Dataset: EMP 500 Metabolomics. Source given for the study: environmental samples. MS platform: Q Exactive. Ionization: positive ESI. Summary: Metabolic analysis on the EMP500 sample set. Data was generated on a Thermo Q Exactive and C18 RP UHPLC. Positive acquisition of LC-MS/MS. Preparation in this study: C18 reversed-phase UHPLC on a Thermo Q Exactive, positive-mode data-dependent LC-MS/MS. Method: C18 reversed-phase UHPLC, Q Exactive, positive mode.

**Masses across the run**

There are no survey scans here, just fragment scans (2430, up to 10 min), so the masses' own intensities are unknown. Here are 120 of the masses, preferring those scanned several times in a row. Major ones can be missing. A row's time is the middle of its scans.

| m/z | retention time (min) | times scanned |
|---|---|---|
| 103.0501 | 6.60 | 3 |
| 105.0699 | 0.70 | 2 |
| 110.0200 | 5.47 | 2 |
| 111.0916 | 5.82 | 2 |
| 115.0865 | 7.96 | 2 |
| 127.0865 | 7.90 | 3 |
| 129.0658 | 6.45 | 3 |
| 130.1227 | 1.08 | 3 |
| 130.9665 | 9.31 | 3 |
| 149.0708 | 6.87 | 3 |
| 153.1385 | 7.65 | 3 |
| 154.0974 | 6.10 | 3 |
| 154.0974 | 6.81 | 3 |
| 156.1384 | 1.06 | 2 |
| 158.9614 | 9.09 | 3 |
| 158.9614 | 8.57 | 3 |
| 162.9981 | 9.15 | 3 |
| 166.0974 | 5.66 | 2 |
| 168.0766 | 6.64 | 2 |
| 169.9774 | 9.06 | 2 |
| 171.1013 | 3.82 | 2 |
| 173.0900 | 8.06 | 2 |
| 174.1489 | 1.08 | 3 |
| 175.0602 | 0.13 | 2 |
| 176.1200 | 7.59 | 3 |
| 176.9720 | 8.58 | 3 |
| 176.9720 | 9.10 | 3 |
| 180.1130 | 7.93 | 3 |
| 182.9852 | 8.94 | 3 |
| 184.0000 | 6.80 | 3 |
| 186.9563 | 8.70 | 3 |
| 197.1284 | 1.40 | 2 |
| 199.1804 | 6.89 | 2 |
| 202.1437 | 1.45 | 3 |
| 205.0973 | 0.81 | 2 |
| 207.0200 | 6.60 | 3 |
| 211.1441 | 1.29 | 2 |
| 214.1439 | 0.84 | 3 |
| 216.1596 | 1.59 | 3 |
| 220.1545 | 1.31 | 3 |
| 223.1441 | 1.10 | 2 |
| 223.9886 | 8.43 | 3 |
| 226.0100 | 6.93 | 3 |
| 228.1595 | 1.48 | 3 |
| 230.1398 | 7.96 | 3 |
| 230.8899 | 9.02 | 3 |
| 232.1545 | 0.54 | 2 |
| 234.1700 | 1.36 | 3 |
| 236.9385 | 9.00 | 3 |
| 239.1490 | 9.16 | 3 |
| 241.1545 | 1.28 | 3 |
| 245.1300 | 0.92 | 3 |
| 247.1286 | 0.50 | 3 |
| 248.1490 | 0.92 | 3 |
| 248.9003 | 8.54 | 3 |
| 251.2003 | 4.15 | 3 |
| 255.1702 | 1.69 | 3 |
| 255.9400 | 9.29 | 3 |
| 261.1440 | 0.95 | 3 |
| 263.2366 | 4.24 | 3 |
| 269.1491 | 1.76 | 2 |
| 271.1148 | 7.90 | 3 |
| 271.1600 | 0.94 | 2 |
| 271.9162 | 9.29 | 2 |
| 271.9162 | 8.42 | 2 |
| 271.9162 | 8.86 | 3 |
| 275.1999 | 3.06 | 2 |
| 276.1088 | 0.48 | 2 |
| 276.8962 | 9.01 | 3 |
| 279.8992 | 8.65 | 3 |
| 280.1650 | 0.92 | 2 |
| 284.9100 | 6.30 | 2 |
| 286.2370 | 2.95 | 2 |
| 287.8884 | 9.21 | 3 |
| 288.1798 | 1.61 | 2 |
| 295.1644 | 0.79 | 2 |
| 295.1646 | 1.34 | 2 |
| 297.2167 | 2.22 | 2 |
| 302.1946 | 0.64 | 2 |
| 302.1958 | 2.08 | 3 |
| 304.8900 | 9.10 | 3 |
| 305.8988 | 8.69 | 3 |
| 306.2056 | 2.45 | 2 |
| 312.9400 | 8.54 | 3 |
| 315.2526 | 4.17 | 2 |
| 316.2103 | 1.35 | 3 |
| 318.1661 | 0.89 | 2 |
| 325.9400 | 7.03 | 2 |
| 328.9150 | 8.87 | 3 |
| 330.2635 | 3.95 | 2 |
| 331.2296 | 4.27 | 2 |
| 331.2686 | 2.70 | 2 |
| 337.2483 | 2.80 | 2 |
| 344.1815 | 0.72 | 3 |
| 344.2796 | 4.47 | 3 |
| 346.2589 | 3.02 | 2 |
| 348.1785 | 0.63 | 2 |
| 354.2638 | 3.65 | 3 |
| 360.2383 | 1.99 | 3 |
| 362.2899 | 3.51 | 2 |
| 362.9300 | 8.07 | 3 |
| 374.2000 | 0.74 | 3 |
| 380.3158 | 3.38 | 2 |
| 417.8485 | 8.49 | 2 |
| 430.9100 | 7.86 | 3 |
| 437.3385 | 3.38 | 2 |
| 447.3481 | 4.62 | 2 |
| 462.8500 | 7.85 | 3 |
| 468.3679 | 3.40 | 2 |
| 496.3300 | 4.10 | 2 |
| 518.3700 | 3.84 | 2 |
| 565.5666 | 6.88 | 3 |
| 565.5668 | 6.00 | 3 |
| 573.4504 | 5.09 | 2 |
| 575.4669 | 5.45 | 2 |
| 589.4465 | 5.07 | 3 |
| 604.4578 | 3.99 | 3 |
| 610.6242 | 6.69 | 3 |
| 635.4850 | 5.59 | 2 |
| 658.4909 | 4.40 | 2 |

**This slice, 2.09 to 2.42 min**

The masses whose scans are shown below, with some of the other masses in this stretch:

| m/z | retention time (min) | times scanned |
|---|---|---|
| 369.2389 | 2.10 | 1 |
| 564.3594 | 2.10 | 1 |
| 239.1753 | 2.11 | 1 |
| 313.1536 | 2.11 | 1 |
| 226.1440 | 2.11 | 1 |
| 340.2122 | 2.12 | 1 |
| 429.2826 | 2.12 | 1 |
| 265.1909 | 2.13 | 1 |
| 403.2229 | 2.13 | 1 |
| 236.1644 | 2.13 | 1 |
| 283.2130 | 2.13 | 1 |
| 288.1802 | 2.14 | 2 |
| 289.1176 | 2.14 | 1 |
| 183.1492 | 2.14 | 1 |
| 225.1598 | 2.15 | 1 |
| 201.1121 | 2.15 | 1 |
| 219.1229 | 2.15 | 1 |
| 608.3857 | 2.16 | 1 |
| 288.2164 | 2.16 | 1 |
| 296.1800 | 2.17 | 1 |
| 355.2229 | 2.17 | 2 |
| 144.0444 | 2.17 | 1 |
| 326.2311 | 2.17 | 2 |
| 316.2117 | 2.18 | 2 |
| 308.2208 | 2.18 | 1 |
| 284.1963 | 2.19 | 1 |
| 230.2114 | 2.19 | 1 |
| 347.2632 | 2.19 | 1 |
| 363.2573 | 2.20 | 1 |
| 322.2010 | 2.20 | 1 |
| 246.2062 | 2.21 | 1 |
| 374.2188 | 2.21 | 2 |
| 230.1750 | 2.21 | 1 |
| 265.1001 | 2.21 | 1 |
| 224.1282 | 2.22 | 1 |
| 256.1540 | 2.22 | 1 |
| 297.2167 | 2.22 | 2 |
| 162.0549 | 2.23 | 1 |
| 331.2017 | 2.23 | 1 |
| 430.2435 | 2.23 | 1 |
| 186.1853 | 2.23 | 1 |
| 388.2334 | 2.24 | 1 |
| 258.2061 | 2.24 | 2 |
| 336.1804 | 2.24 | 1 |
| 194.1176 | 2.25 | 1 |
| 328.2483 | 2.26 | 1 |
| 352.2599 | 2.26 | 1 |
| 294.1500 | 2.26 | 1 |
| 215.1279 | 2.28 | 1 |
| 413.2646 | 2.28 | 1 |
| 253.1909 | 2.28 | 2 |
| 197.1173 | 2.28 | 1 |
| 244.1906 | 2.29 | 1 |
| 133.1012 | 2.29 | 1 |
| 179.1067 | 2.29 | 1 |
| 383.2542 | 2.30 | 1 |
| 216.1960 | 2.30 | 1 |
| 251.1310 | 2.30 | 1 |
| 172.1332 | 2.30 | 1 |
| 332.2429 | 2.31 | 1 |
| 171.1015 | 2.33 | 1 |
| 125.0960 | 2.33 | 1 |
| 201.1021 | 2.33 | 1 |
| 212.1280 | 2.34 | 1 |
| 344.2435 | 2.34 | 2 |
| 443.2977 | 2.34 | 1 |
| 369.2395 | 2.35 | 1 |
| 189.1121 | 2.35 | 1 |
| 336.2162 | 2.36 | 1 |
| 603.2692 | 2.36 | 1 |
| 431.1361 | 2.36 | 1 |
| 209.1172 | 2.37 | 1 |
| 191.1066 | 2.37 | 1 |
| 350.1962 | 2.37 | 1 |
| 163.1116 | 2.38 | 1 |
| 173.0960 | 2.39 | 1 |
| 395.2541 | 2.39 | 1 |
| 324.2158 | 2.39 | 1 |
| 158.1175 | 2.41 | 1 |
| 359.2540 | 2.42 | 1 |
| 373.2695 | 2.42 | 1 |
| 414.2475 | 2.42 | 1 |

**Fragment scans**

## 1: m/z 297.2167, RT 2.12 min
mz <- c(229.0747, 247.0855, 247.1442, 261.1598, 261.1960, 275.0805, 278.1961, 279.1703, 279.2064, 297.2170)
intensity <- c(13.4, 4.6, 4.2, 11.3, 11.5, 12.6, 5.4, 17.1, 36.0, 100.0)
C16H29N2O3+; most likely C16H28N2O3 as [M+H]+. No structure assigned.

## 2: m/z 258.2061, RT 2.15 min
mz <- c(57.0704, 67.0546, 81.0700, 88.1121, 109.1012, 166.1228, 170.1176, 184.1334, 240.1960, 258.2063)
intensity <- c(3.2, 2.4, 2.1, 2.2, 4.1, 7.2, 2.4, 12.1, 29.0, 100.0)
C14H28NO3+; most likely C14H27NO3 as [M+H]+. No structure assigned.
Assigned peaks:
258.2063 C14H28NO3+ (precursor)
240.1960 C14H26NO2+ (H2O lost)
184.1334 C10H18NO2+ (C4H10O lost)
170.1176 C9H16NO2+ (C5H12O lost)
109.1012 C8H13+
88.1121 C5H14N+
81.0700 C6H9+
67.0546 C5H7+
57.0704 C4H9+

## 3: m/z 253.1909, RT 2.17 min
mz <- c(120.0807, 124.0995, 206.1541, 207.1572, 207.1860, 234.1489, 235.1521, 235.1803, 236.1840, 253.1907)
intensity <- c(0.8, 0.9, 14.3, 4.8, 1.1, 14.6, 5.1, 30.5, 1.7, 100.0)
Tentative composition C14H25N2O2+.
Assigned peaks:
253.1907 C14H25N2O2+ (precursor)
235.1803 C14H23N2O+ (H2O lost)
206.1541 C13H20NO+ (CH5NO lost)

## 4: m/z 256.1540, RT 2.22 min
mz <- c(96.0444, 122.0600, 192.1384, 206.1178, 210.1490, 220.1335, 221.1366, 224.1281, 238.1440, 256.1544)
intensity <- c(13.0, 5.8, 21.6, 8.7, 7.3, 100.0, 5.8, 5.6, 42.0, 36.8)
C13H22NO4+; most likely C13H21NO4 as [M+H]+. No structure assigned.
Assigned peaks:
256.1544 C13H22NO4+ (precursor)
238.1440 C13H20NO3+ (H2O lost)
224.1281 C12H18NO3+ (CH4O lost)
220.1335 C13H18NO2+ (2 H2O lost)
210.1490 C12H20NO2+ (CH2O2 lost)
206.1178 C12H16NO2+
192.1384 C12H18NO+ (CH2O2 + H2O lost)
122.0600 C7H8NO+
96.0444 C5H6NO+

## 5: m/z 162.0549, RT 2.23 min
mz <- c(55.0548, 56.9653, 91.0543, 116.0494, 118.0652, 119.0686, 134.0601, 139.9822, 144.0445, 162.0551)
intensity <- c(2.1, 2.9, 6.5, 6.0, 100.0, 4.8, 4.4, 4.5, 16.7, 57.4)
Indole-3-carboxylic acid, C9H7NO2, [M+H]+, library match (level 2). SMILES O=C(O)c1c[nH]c2ccccc12.
Assigned peaks:
162.0551 C9H8NO2+ (precursor)
144.0445 C9H6NO+ (H2O lost)
134.0601 C8H8NO+ (CO lost)
118.0652 C8H8N+ (CO2 lost)
116.0494 C8H6N+ (CH2O2 lost)
91.0543 C7H7+ (C2HNO2 lost)

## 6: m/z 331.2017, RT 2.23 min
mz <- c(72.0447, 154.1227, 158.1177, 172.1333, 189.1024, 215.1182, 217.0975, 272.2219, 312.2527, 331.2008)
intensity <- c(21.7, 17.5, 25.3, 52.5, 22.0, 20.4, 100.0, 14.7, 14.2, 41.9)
Tentative composition C19H27N2O3+.
Assigned peaks:
331.2008 C19H27N2O3+ (precursor)
217.0975 C12H13N2O2+
215.1182 C13H15N2O+
189.1024 C11H13N2O+
172.1333 C9H18NO2+
158.1177 C8H16NO2+
154.1227 C9H16NO+
72.0447 C3H6NO+

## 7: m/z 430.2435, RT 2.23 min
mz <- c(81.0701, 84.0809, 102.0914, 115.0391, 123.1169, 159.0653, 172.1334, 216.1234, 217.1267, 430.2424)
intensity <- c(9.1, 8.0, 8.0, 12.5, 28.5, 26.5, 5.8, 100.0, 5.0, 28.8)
Likely COC(=O)CCC(=O)OCCN1C(C)(C)CC(OC(=O)CCC(=O)OC)CC1(C)C (C21H35NO8, [M+H]+).
Possible structures for C21H35NO8 [M+H]+ (probability):
COC(=O)CCC(=O)OCCN1C(C)(C)CC(OC(=O)CCC(=O)OC)CC1(C)C (0.78)
not listed (0.22)
Assigned peaks:
430.2424 C21H36NO8+ (precursor)
216.1234 C10H18NO4+
172.1334 C9H18NO2+
159.0653 C7H11O4+ (*CCOC(=O)CCC(=O)OC)
123.1169 C9H15+
115.0391 C5H7O3+ (*C(=O)CCC(=O)OC)
102.0914 C5H12NO+
84.0809 C5H10N+ tetrahydropyridinium (piperidine type)
81.0701 C6H9+

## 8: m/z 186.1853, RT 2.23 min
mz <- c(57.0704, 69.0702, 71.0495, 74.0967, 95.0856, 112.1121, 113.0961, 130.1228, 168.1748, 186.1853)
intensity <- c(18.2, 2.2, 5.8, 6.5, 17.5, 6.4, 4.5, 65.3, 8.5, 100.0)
The ion is C11H24NO+.
Assigned peaks:
186.1853 C11H24NO+ (precursor)
168.1748 C11H22N+ (H2O lost)
130.1228 C7H16NO+ (C4H8 lost)
113.0961 C7H13O+ (C4H11N lost)
112.1121 C7H14N+ (C4H10O lost)
95.0856 C7H11+
74.0967 C4H12N+
71.0495 C4H7O+
57.0704 C4H9+

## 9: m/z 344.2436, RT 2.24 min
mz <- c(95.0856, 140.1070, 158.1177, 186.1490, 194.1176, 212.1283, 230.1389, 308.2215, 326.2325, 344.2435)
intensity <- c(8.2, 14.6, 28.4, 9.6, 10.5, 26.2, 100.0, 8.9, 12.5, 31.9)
The ion is C18H34NO5+.
Assigned peaks:
344.2435 C18H34NO5+ (precursor)
326.2325 C18H32NO4+ (H2O lost)
308.2215 C18H30NO3+ (2 H2O lost)
230.1389 C11H20NO4+
212.1283 C11H18NO3+
186.1490 C10H20NO2+
158.1177 C8H16NO2+
140.1070 C8H14NO+
95.0856 C7H11+

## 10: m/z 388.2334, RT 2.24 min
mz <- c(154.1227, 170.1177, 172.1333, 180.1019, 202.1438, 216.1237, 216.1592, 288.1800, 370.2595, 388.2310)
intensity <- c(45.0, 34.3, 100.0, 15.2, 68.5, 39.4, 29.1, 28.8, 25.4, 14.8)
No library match. Formula candidates: C19H34NO7+ 0.80. If C19H34NO7+: fragments: 288.1800 C14H26NO5+, 216.1592 C11H22NO3+, 216.1237 C10H18NO4+, 202.1438 C10H20NO3+, 180.1019 C10H14NO2+, 172.1333 C9H18NO2+, 170.1177 C9H16NO2+, 154.1227 C9H16NO+.

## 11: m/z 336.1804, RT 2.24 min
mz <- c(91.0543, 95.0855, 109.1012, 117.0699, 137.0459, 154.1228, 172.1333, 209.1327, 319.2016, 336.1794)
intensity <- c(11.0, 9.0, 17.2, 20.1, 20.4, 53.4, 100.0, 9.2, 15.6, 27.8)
The ion is C18H26NO5+.
Assigned peaks:
336.1794 C18H26NO5+ (precursor)
209.1327 C16H17+
172.1333 C9H18NO2+
154.1228 C9H16NO+
117.0699 C9H9+
109.1012 C8H13+
95.0855 C7H11+
91.0543 C7H7+

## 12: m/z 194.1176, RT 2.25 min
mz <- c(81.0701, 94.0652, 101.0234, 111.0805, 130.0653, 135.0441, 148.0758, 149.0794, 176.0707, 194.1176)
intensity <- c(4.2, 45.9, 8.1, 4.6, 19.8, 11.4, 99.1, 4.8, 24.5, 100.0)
C11H16NO2+; most likely C11H15NO2 as [M+H]+. No structure assigned.
Possible structures for C11H15NO2 [M+H]+ (probability):
Ethyl 2-(ethylamino)benzoate, CCNc1ccccc1C(=O)OCC (0.35)
not listed (0.65)
Assigned peaks:
194.1176 C11H16NO2+ (precursor)
148.0758 C9H10NO+ (C2H6O lost)
135.0441 C8H7O2+ (C3H9N lost)
130.0653 C9H8N+
111.0805 C7H11O+ (C4H5NO lost)
94.0652 C6H8N+
81.0701 C6H9+

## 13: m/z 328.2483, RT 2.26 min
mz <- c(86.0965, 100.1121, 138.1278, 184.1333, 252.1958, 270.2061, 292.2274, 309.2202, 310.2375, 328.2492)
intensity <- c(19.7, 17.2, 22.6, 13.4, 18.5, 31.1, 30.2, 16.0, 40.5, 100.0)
The ion is C18H34NO4+.
Assigned peaks:
328.2492 C18H34NO4+ (precursor)
310.2375 C18H32NO3+ (H2O lost)
292.2274 C18H30NO2+ (2 H2O lost)
270.2061 C15H28NO3+ (C3H6O lost)
252.1958 C15H26NO2+ (C3H8O2 lost)
184.1333 C10H18NO2+
138.1278 C9H16N+
100.1121 C6H14N+
86.0965 C5H12N+

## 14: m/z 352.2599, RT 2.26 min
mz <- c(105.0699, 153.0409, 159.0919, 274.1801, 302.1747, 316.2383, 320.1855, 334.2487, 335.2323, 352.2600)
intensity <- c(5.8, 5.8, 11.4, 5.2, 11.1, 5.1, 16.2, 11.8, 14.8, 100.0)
Tentative composition C19H34N3O3+.
Assigned peaks:
352.2600 C19H34N3O3+ (precursor)
335.2323 C19H31N2O3+ (NH3 lost)
334.2487 C19H32N3O2+ (H2O lost)
316.2383 C19H30N3O+ (2 H2O lost)
274.1801 C17H24NO2+
159.0919 C10H11N2+
105.0699 C8H9+

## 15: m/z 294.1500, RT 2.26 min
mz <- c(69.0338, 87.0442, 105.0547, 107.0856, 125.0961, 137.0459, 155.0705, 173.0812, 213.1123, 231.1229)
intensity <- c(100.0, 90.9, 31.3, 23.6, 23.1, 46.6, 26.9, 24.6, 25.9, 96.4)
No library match. No formula scored well. Small ions: 107.0856 C8H11+, 105.0547 C4H9O3+, 87.0442 C4H7O2+, 69.0338 C4H5O+.

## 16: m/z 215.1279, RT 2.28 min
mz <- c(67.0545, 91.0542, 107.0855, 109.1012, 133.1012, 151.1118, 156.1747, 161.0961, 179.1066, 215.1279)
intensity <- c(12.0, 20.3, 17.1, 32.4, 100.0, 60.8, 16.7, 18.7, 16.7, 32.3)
C11H18O4, [M+H]+: 2-Undecenedioic acid or an isomer (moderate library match). C(=CCCCCCCCC(=O)O)C(=O)O Lipid shorthand: FA 11:2;O2.
Assigned peaks:
215.1279 C11H19O4+ (precursor)
151.1118 C10H15O+ (CH2O2 + H2O lost)
133.1012 C10H13+
109.1012 C8H13+
107.0855 C8H11+
91.0542 C7H7+

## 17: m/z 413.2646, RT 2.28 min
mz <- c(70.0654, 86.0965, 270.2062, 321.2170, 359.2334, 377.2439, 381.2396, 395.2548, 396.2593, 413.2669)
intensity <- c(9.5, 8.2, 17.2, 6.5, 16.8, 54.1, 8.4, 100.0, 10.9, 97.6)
Tentative composition C21H37N2O6+.
Assigned peaks:
413.2669 C21H37N2O6+ (precursor)
395.2548 C21H35N2O5+ (H2O lost)
381.2396 C20H33N2O5+ (CH4O lost)
377.2439 C21H33N2O4+ (2 H2O lost)
359.2334 C21H31N2O3+ (3 H2O lost)
321.2170 C18H29N2O3+ (C3H8O3 lost)
270.2062 C15H28NO3+
86.0965 C5H12N+
70.0654 C4H8N+

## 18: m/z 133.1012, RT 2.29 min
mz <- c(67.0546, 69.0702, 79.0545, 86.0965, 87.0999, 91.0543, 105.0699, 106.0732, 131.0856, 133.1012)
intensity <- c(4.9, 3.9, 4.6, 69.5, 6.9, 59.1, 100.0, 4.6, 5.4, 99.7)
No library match. No formula scored well. Precursor loses C2H4 to 105.0699, C3H6 to 91.0543. Small ions: 131.0856 C10H11+, 105.0699 C8H9+, 91.0543 C7H7+.

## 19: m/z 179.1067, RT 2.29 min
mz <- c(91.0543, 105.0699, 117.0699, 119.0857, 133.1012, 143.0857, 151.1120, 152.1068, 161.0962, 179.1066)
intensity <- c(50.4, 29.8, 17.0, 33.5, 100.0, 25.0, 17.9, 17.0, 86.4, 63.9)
Comes out with scan 16, and the two masses fit one molecule, C11H18O4, as [M+H]+ there and [M+H-2H2O]+ here. The ion is then C11H15O2+.
Assigned peaks:
179.1066 C11H15O2+ (precursor)
161.0962 C11H13O+ (H2O lost)
151.1120 C10H15O+ (CO lost)
143.0857 C11H11+ (2 H2O lost)
133.1012 C10H13+ (CH2O2 lost)
119.0857 C9H11+ (C2H4O2 lost)
117.0699 C9H9+ (C2H6O2 lost)
105.0699 C8H9+ (C3H6O2 lost)
91.0543 C7H7+ (C4H8O2 lost)

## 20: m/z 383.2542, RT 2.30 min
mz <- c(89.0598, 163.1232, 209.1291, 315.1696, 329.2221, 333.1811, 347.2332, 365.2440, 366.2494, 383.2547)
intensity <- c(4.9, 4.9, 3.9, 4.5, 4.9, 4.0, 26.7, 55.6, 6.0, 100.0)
C20H35N2O5+; most likely C20H34N2O5 as [M+H]+. No structure assigned.
Possible structures for C20H34N2O5 [M+H]+ (probability):
CCCCCC(O)c1c(C=CC(O)C(O)CCCC(=O)OC)nc(C)n1C (0.18)
CC1(C(O)CCN2C(=O)NC(=O)C2CCCCCCC(=O)O)CCCCC1 (0.06)
CC1(CCCCCCC(=O)O)C(=O)NC(=O)N1CCC(O)C1CCCCC1 (0.06)
CC1CCC(C(O)CCn2c(CCCCCCC(=O)O)c(O)[nH]c2=O)CC1 (0.04)
not listed (0.66)
Assigned peaks:
383.2547 C20H35N2O5+ (precursor)
365.2440 C20H33N2O4+ (H2O lost)
347.2332 C20H31N2O3+ (2 H2O lost)
329.2221 C20H29N2O2+ (3 H2O lost)
209.1291 C11H17N2O2+
163.1232 C10H15N2+

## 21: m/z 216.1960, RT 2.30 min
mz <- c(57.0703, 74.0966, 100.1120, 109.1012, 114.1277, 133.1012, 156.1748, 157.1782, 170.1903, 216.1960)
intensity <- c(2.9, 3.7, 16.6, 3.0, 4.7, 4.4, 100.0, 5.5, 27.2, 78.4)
C12H26NO2+; most likely C12H25NO2 as [M+H]+. No structure assigned.
Assigned peaks:
216.1960 C12H26NO2+ (precursor)
170.1903 C11H24N+ (CH2O2 lost)
156.1748 C10H22N+ (C2H4O2 lost)
114.1277 C7H16N+
100.1120 C6H14N+

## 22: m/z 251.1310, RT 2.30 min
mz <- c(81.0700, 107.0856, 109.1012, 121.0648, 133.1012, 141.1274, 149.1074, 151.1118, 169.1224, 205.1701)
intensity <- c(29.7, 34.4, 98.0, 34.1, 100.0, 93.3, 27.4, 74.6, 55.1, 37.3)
Tentative composition C11H23O4S+. This ion alone may not settle the call.
Assigned peaks:
169.1224 C10H17O2+
151.1118 C10H15O+
141.1274 C9H17O+
133.1012 C10H13+
121.0648 C8H9O+
109.1012 C8H13+
107.0856 C8H11+
81.0700 C6H9+

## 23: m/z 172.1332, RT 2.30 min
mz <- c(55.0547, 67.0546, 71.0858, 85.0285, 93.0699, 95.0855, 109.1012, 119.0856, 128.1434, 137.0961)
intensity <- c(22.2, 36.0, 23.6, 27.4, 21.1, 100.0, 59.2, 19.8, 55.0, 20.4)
The ion is C9H18NO2+.
Assigned peaks:
137.0961 C9H13O+ (H2O + NH3 lost)
119.0856 C9H11+ (2 H2O + NH3 lost)
109.1012 C8H13+ (CH5NO2 lost)
95.0855 C7H11+ (C2H7NO2 lost)
93.0699 C7H9+
85.0285 C4H5O2+ (C5H13N lost)
71.0858 C5H11+
67.0546 C5H7+
55.0547 C4H7+

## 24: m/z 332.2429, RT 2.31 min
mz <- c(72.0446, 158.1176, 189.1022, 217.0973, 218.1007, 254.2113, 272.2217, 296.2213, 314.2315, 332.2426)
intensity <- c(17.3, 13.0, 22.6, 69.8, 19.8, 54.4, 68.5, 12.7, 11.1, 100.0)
C17H34NO5+; most likely C17H33NO5 as [M+H]+. No structure assigned.
Assigned peaks:
332.2426 C17H34NO5+ (precursor)
314.2315 C17H32NO4+ (H2O lost)
296.2213 C17H30NO3+ (2 H2O lost)
272.2217 C15H30NO3+ (C2H4O2 lost)
254.2113 C15H28NO2+ (C2H6O3 lost)
158.1176 C8H16NO2+
72.0446 C3H6NO+

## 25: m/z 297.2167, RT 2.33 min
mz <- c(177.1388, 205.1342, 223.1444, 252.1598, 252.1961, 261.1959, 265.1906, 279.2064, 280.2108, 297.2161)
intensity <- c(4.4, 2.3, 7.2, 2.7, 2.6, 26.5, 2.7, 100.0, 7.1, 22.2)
C16H29N2O3+; most likely C16H28N2O3 as [M+H]+. No structure assigned.
Assigned peaks:
297.2161 C16H29N2O3+ (precursor)
279.2064 C16H27N2O2+ (H2O lost)
261.1959 C16H25N2O+ (2 H2O lost)
223.1444 C12H19N2O2+ (C4H10O lost)
177.1388 C11H17N2+

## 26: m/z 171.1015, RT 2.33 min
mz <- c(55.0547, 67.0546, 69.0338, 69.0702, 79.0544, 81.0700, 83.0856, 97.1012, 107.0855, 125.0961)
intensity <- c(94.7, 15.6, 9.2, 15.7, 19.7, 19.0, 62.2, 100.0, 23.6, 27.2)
The ion is C9H15O3+. Class: Lactones.
Assigned peaks:
125.0961 C8H13O+ (CH2O2 lost)
107.0855 C8H11+ (CH2O2 + H2O lost)
97.1012 C7H13+ (C2H2O3 lost)
83.0856 C6H11+ (C3H4O3 lost)
81.0700 C6H9+ (C3H6O3 lost)
79.0544 C6H7+ (C3H8O3 lost)
69.0702 C5H9+
69.0338 C4H5O+
67.0546 C5H7+
55.0547 C4H7+

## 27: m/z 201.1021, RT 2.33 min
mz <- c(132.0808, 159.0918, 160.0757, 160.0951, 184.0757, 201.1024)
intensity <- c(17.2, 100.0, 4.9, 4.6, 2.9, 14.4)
The ion is C12H13N2O+.
Assigned peaks:
201.1024 C12H13N2O+ (precursor)
160.0757 C10H10NO+ (C2H3N lost)
159.0918 C10H11N2+ (C2H2O lost)
132.0808 C9H10N+ (C3H3NO lost)

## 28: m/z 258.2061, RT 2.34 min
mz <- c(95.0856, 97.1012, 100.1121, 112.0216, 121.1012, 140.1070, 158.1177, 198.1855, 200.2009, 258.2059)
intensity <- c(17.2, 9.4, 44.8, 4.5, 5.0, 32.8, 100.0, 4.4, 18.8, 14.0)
The ion is C14H28NO3+.
Assigned peaks:
258.2059 C14H28NO3+ (precursor)
200.2009 C12H26NO+ (C2H2O2 lost)
198.1855 C12H24NO+ (C2H4O2 lost)
158.1177 C8H16NO2+
140.1070 C8H14NO+
100.1121 C6H14N+
97.1012 C7H13+
95.0856 C7H11+

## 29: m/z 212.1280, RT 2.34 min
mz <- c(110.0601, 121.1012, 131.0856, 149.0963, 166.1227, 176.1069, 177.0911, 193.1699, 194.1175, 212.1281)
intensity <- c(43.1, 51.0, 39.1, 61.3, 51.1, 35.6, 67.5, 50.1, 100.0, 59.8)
A weak lead: FA 11:3;O2 amide, C11H17NO3, [M+H]+.
Assigned peaks:
212.1281 C11H18NO3+ (precursor)
194.1175 C11H16NO2+ (H2O lost)
177.0911 C11H13O2+ (H2O + NH3 lost)
176.1069 C11H14NO+ (2 H2O lost)
166.1227 C10H16NO+ (CH2O2 lost)
149.0963 C10H13O+ (CH5NO2 lost)
131.0856 C10H11+
110.0601 C6H8NO+

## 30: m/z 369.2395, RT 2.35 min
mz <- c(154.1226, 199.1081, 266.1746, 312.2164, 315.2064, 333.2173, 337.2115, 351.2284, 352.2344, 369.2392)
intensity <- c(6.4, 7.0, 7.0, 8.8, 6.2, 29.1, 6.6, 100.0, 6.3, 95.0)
[M+H]+ of C19H32N2O5; probably O=C(O)CCCCCCC1C(=O)NC(=O)N1CCC(O)C1CCCCC1 or a near isomer.
Possible structures for C19H32N2O5 [M+H]+ (probability):
O=C(O)CCCCCCC1C(=O)NC(=O)N1CCC(O)C1CCCCC1 (0.46)
not listed (0.54)
Assigned peaks:
369.2392 C19H33N2O5+ (precursor)
351.2284 C19H31N2O4+ (H2O lost)
337.2115 C18H29N2O4+ (CH4O lost)
333.2173 C19H29N2O3+ (2 H2O lost)
315.2064 C19H27N2O2+ (3 H2O lost)
312.2164 C17H30NO4+ (C2H3NO lost)
266.1746 C15H24NO3+
199.1081 C9H15N2O3+
154.1226 C9H16NO+

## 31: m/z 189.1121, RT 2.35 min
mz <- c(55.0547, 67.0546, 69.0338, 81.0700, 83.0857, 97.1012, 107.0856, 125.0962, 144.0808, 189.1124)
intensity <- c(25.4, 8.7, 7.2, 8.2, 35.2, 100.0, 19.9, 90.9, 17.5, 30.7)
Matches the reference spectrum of Azelaic acid. Formula C9H16O4, ion [M+H]+, structure O=C(O)CCCCCCCC(=O)O.
Assigned peaks:
189.1124 C9H17O4+ (precursor)
125.0962 C8H13O+ (CH2O2 + H2O lost)
107.0856 C8H11+
97.1012 C7H13+ (C2H4O4 lost)
83.0857 C6H11+
81.0700 C6H9+
69.0338 C4H5O+
67.0546 C5H7+
55.0547 C4H7+

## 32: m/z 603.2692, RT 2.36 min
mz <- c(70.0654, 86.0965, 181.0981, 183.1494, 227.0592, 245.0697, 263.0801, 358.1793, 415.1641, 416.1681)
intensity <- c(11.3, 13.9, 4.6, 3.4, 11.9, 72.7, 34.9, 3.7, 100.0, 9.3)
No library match. No formula scored well. Small ions: 86.0965 C5H12N+, 70.0654 C4H8N+.

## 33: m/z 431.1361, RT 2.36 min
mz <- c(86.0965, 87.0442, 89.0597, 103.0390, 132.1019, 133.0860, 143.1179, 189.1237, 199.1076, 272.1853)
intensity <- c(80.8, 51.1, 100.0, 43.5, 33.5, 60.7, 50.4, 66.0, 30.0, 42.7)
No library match. No formula scored well. Small ions: 103.0390 C4H7O3+, 89.0597 C4H9O2+, 87.0442 C4H7O2+, 86.0965 C5H12N+.

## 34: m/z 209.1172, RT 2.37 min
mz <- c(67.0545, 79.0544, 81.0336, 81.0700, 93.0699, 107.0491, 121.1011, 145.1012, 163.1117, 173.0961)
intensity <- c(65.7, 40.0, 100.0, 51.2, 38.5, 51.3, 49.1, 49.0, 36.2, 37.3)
The ion is C12H17O3+.
Assigned peaks:
173.0961 C12H13O+ (2 H2O lost)
163.1117 C11H15O+ (CH2O2 lost)
145.1012 C11H13+ (CH2O2 + H2O lost)
107.0491 C7H7O+
93.0699 C7H9+
81.0700 C6H9+
81.0336 C5H5O+
79.0544 C6H7+
67.0545 C5H7+

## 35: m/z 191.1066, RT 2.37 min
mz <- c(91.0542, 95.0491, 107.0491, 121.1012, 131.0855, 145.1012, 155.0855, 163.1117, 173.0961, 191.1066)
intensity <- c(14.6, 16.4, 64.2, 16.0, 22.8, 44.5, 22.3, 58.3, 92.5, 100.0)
The ion is C12H15O2+.
Assigned peaks:
191.1066 C12H15O2+ (precursor)
173.0961 C12H13O+ (H2O lost)
163.1117 C11H15O+ (CO lost)
155.0855 C12H11+ (2 H2O lost)
145.1012 C11H13+ (CH2O2 lost)
131.0855 C10H11+ (C2H4O2 lost)
107.0491 C7H7O+ (C5H8O lost)
95.0491 C6H7O+ (C6H8O lost)
91.0542 C7H7+

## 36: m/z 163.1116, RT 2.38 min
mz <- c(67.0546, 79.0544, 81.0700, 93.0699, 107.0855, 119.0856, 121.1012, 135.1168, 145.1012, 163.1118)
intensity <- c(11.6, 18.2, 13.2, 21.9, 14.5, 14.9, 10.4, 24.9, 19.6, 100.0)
The ion is C11H15O+.
Assigned peaks:
163.1118 C11H15O+ (precursor)
145.1012 C11H13+ (H2O lost)
135.1168 C10H15+ (CO lost)
119.0856 C9H11+ (C2H4O lost)
107.0855 C8H11+ (C3H4O lost)
93.0699 C7H9+ (C4H6O lost)
81.0700 C6H9+ (C5H6O lost)
79.0544 C6H7+ (C5H8O lost)
67.0546 C5H7+ (C6H8O lost)

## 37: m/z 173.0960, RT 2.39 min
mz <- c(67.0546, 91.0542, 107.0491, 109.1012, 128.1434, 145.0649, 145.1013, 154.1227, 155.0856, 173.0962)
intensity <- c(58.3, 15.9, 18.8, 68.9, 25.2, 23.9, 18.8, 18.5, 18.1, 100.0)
The ion is C12H13O+.
Assigned peaks:
173.0962 C12H13O+ (precursor)
155.0856 C12H11+ (H2O lost)
145.1013 C11H13+ (CO lost)
145.0649 C10H9O+ (C2H4 lost)
107.0491 C7H7O+ (C5H6 lost)
91.0542 C7H7+ (C5H6O lost)
67.0546 C5H7+

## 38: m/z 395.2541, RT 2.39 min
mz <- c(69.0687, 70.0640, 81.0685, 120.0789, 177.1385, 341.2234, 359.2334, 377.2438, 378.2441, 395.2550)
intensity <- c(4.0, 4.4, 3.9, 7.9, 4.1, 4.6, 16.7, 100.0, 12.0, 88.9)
Tentative composition C21H35N2O5+.
Assigned peaks:
395.2550 C21H35N2O5+ (precursor)
377.2438 C21H33N2O4+ (H2O lost)
359.2334 C21H31N2O3+ (2 H2O lost)
341.2234 C21H29N2O2+ (3 H2O lost)
177.1385 C11H17N2+

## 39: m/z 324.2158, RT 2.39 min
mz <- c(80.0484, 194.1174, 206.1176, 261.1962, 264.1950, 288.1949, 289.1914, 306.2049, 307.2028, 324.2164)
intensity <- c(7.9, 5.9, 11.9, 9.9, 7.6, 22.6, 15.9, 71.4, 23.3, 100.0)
Tentative composition C18H30NO4+.
Assigned peaks:
324.2164 C18H30NO4+ (precursor)
306.2049 C18H28NO3+ (H2O lost)
288.1949 C18H26NO2+ (2 H2O lost)
264.1950 C16H26NO2+ (C2H4O2 lost)
206.1176 C12H16NO2+
194.1174 C11H16NO2+

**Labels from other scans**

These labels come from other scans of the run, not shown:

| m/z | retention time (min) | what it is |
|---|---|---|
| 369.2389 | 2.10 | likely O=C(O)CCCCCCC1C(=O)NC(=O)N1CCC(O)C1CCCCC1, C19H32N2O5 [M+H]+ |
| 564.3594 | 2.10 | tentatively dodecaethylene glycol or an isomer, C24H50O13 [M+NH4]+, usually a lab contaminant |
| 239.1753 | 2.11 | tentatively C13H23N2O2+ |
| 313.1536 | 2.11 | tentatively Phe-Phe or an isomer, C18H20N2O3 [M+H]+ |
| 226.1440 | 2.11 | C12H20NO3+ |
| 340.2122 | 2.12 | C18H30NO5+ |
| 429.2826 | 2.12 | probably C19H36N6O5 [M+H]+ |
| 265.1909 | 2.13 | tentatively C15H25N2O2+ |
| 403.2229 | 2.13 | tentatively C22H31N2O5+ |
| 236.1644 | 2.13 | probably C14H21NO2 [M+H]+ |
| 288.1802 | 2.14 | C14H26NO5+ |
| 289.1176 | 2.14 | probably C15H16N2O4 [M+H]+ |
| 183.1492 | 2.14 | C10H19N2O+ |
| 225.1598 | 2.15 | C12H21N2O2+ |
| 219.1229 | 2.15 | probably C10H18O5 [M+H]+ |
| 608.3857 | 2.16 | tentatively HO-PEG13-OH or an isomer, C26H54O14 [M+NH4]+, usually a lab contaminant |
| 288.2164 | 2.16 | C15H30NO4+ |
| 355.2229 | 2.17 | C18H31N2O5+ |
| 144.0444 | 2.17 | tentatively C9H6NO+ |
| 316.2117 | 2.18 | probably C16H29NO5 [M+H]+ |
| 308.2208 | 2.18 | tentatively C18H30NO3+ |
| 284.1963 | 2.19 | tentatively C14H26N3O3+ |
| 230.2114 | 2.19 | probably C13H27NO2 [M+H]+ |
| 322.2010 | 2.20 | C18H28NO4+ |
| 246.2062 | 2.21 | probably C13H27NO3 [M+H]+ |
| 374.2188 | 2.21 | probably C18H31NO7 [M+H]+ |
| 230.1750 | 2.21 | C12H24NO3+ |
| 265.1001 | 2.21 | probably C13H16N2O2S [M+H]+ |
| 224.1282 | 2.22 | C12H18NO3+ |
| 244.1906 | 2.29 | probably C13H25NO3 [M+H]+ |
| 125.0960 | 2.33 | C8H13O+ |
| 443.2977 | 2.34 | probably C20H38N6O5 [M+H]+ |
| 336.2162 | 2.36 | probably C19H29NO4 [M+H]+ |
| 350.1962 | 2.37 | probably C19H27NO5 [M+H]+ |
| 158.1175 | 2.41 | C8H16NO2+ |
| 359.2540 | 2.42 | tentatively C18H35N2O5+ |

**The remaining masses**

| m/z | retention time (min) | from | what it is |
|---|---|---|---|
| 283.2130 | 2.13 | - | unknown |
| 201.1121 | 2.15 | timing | probably [M+H-H2O]+ of the molecule that gives 219.1229 (C10H18O5) |
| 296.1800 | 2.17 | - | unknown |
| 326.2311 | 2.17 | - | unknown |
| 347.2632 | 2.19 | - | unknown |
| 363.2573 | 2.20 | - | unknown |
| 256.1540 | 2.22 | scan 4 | probably C13H21NO4 [M+H]+ |
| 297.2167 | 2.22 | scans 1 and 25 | probably C16H28N2O3 [M+H]+ |
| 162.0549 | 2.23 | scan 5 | putatively Indole-3-carboxylic acid, C9H7NO2 [M+H]+ |
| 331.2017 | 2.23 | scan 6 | tentatively C19H27N2O3+ |
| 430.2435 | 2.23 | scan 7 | likely COC(=O)CCC(=O)OCCN1C(C)(C)CC(OC(=O)CCC(=O)OC)CC1(C)C, C21H35NO8 [M+H]+, usually a lab contaminant |
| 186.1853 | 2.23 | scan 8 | C11H24NO+ |
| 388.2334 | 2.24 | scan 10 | unknown |
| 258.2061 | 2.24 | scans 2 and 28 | probably C14H27NO3 [M+H]+ |
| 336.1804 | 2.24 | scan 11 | C18H26NO5+ |
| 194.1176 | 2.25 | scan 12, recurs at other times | probably C11H15NO2 [M+H]+ (perhaps background, or a peak's tail) |
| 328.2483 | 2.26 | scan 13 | C18H34NO4+ |
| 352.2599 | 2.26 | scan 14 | tentatively C19H34N3O3+ |
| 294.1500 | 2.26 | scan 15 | unknown |
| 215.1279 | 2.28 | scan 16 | tentatively 2-Undecenedioic acid or an isomer, C11H18O4 [M+H]+ |
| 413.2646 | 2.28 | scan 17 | tentatively C21H37N2O6+ |
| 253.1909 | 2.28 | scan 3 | tentatively C14H25N2O2+ |
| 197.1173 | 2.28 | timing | probably [M+H-H2O]+ of the molecule that gives 215.1279 (tentatively 2-Undecenedioic acid or an isomer) |
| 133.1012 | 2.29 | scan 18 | unknown |
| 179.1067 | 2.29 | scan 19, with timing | probably [M+H-2H2O]+ of the molecule that gives 215.1279 (tentatively 2-Undecenedioic acid or an isomer) |
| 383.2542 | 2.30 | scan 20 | probably C20H34N2O5 [M+H]+ |
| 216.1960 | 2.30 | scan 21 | probably C12H25NO2 [M+H]+ |
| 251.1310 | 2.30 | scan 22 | tentatively C11H23O4S+ |
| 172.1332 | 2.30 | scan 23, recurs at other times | C9H18NO2+ (perhaps background, or a peak's tail) |
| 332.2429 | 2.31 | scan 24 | probably C17H33NO5 [M+H]+ |
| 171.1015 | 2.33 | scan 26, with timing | probably [M+H-H2O]+ of the molecule that gives 189.1121 (putatively Azelaic acid) |
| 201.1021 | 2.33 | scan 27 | C12H13N2O+ |
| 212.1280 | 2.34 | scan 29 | tentatively FA 11:3;O2 amide, C11H17NO3 [M+H]+ |
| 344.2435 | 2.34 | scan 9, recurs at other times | C18H34NO5+ (perhaps background, or a peak's tail) |
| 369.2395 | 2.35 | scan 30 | likely O=C(O)CCCCCCC1C(=O)NC(=O)N1CCC(O)C1CCCCC1 or an isomer, C19H32N2O5 [M+H]+ |
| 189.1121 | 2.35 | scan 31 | putatively Azelaic acid, C9H16O4 [M+H]+ |
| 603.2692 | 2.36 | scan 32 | unknown |
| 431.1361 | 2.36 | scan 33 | unknown |
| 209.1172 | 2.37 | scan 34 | C12H17O3+ |
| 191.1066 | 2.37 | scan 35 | C12H15O2+ |
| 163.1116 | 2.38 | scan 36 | C11H15O+ |
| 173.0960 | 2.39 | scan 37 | C12H13O+ |
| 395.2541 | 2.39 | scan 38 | tentatively C21H35N2O5+ |
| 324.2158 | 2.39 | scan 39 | tentatively C18H30NO4+ |
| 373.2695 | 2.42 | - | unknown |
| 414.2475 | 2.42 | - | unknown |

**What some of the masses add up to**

- At 2.15 min, 2 masses probably come from one molecule, C10H18O5: 219.1229 [M+H]+ and 201.1121 [M+H-H2O]+.
- At 2.28 min, 3 masses probably come from one molecule, tentatively 2-Undecenedioic acid or an isomer (C11H18O4): 215.1279 [M+H]+, 197.1173 [M+H-H2O]+ and 179.1067 [M+H-2H2O]+.
- At 2.35 min, 2 masses probably come from one molecule, putatively Azelaic acid (C9H16O4): 189.1121 [M+H]+ and 171.1015 [M+H-H2O]+.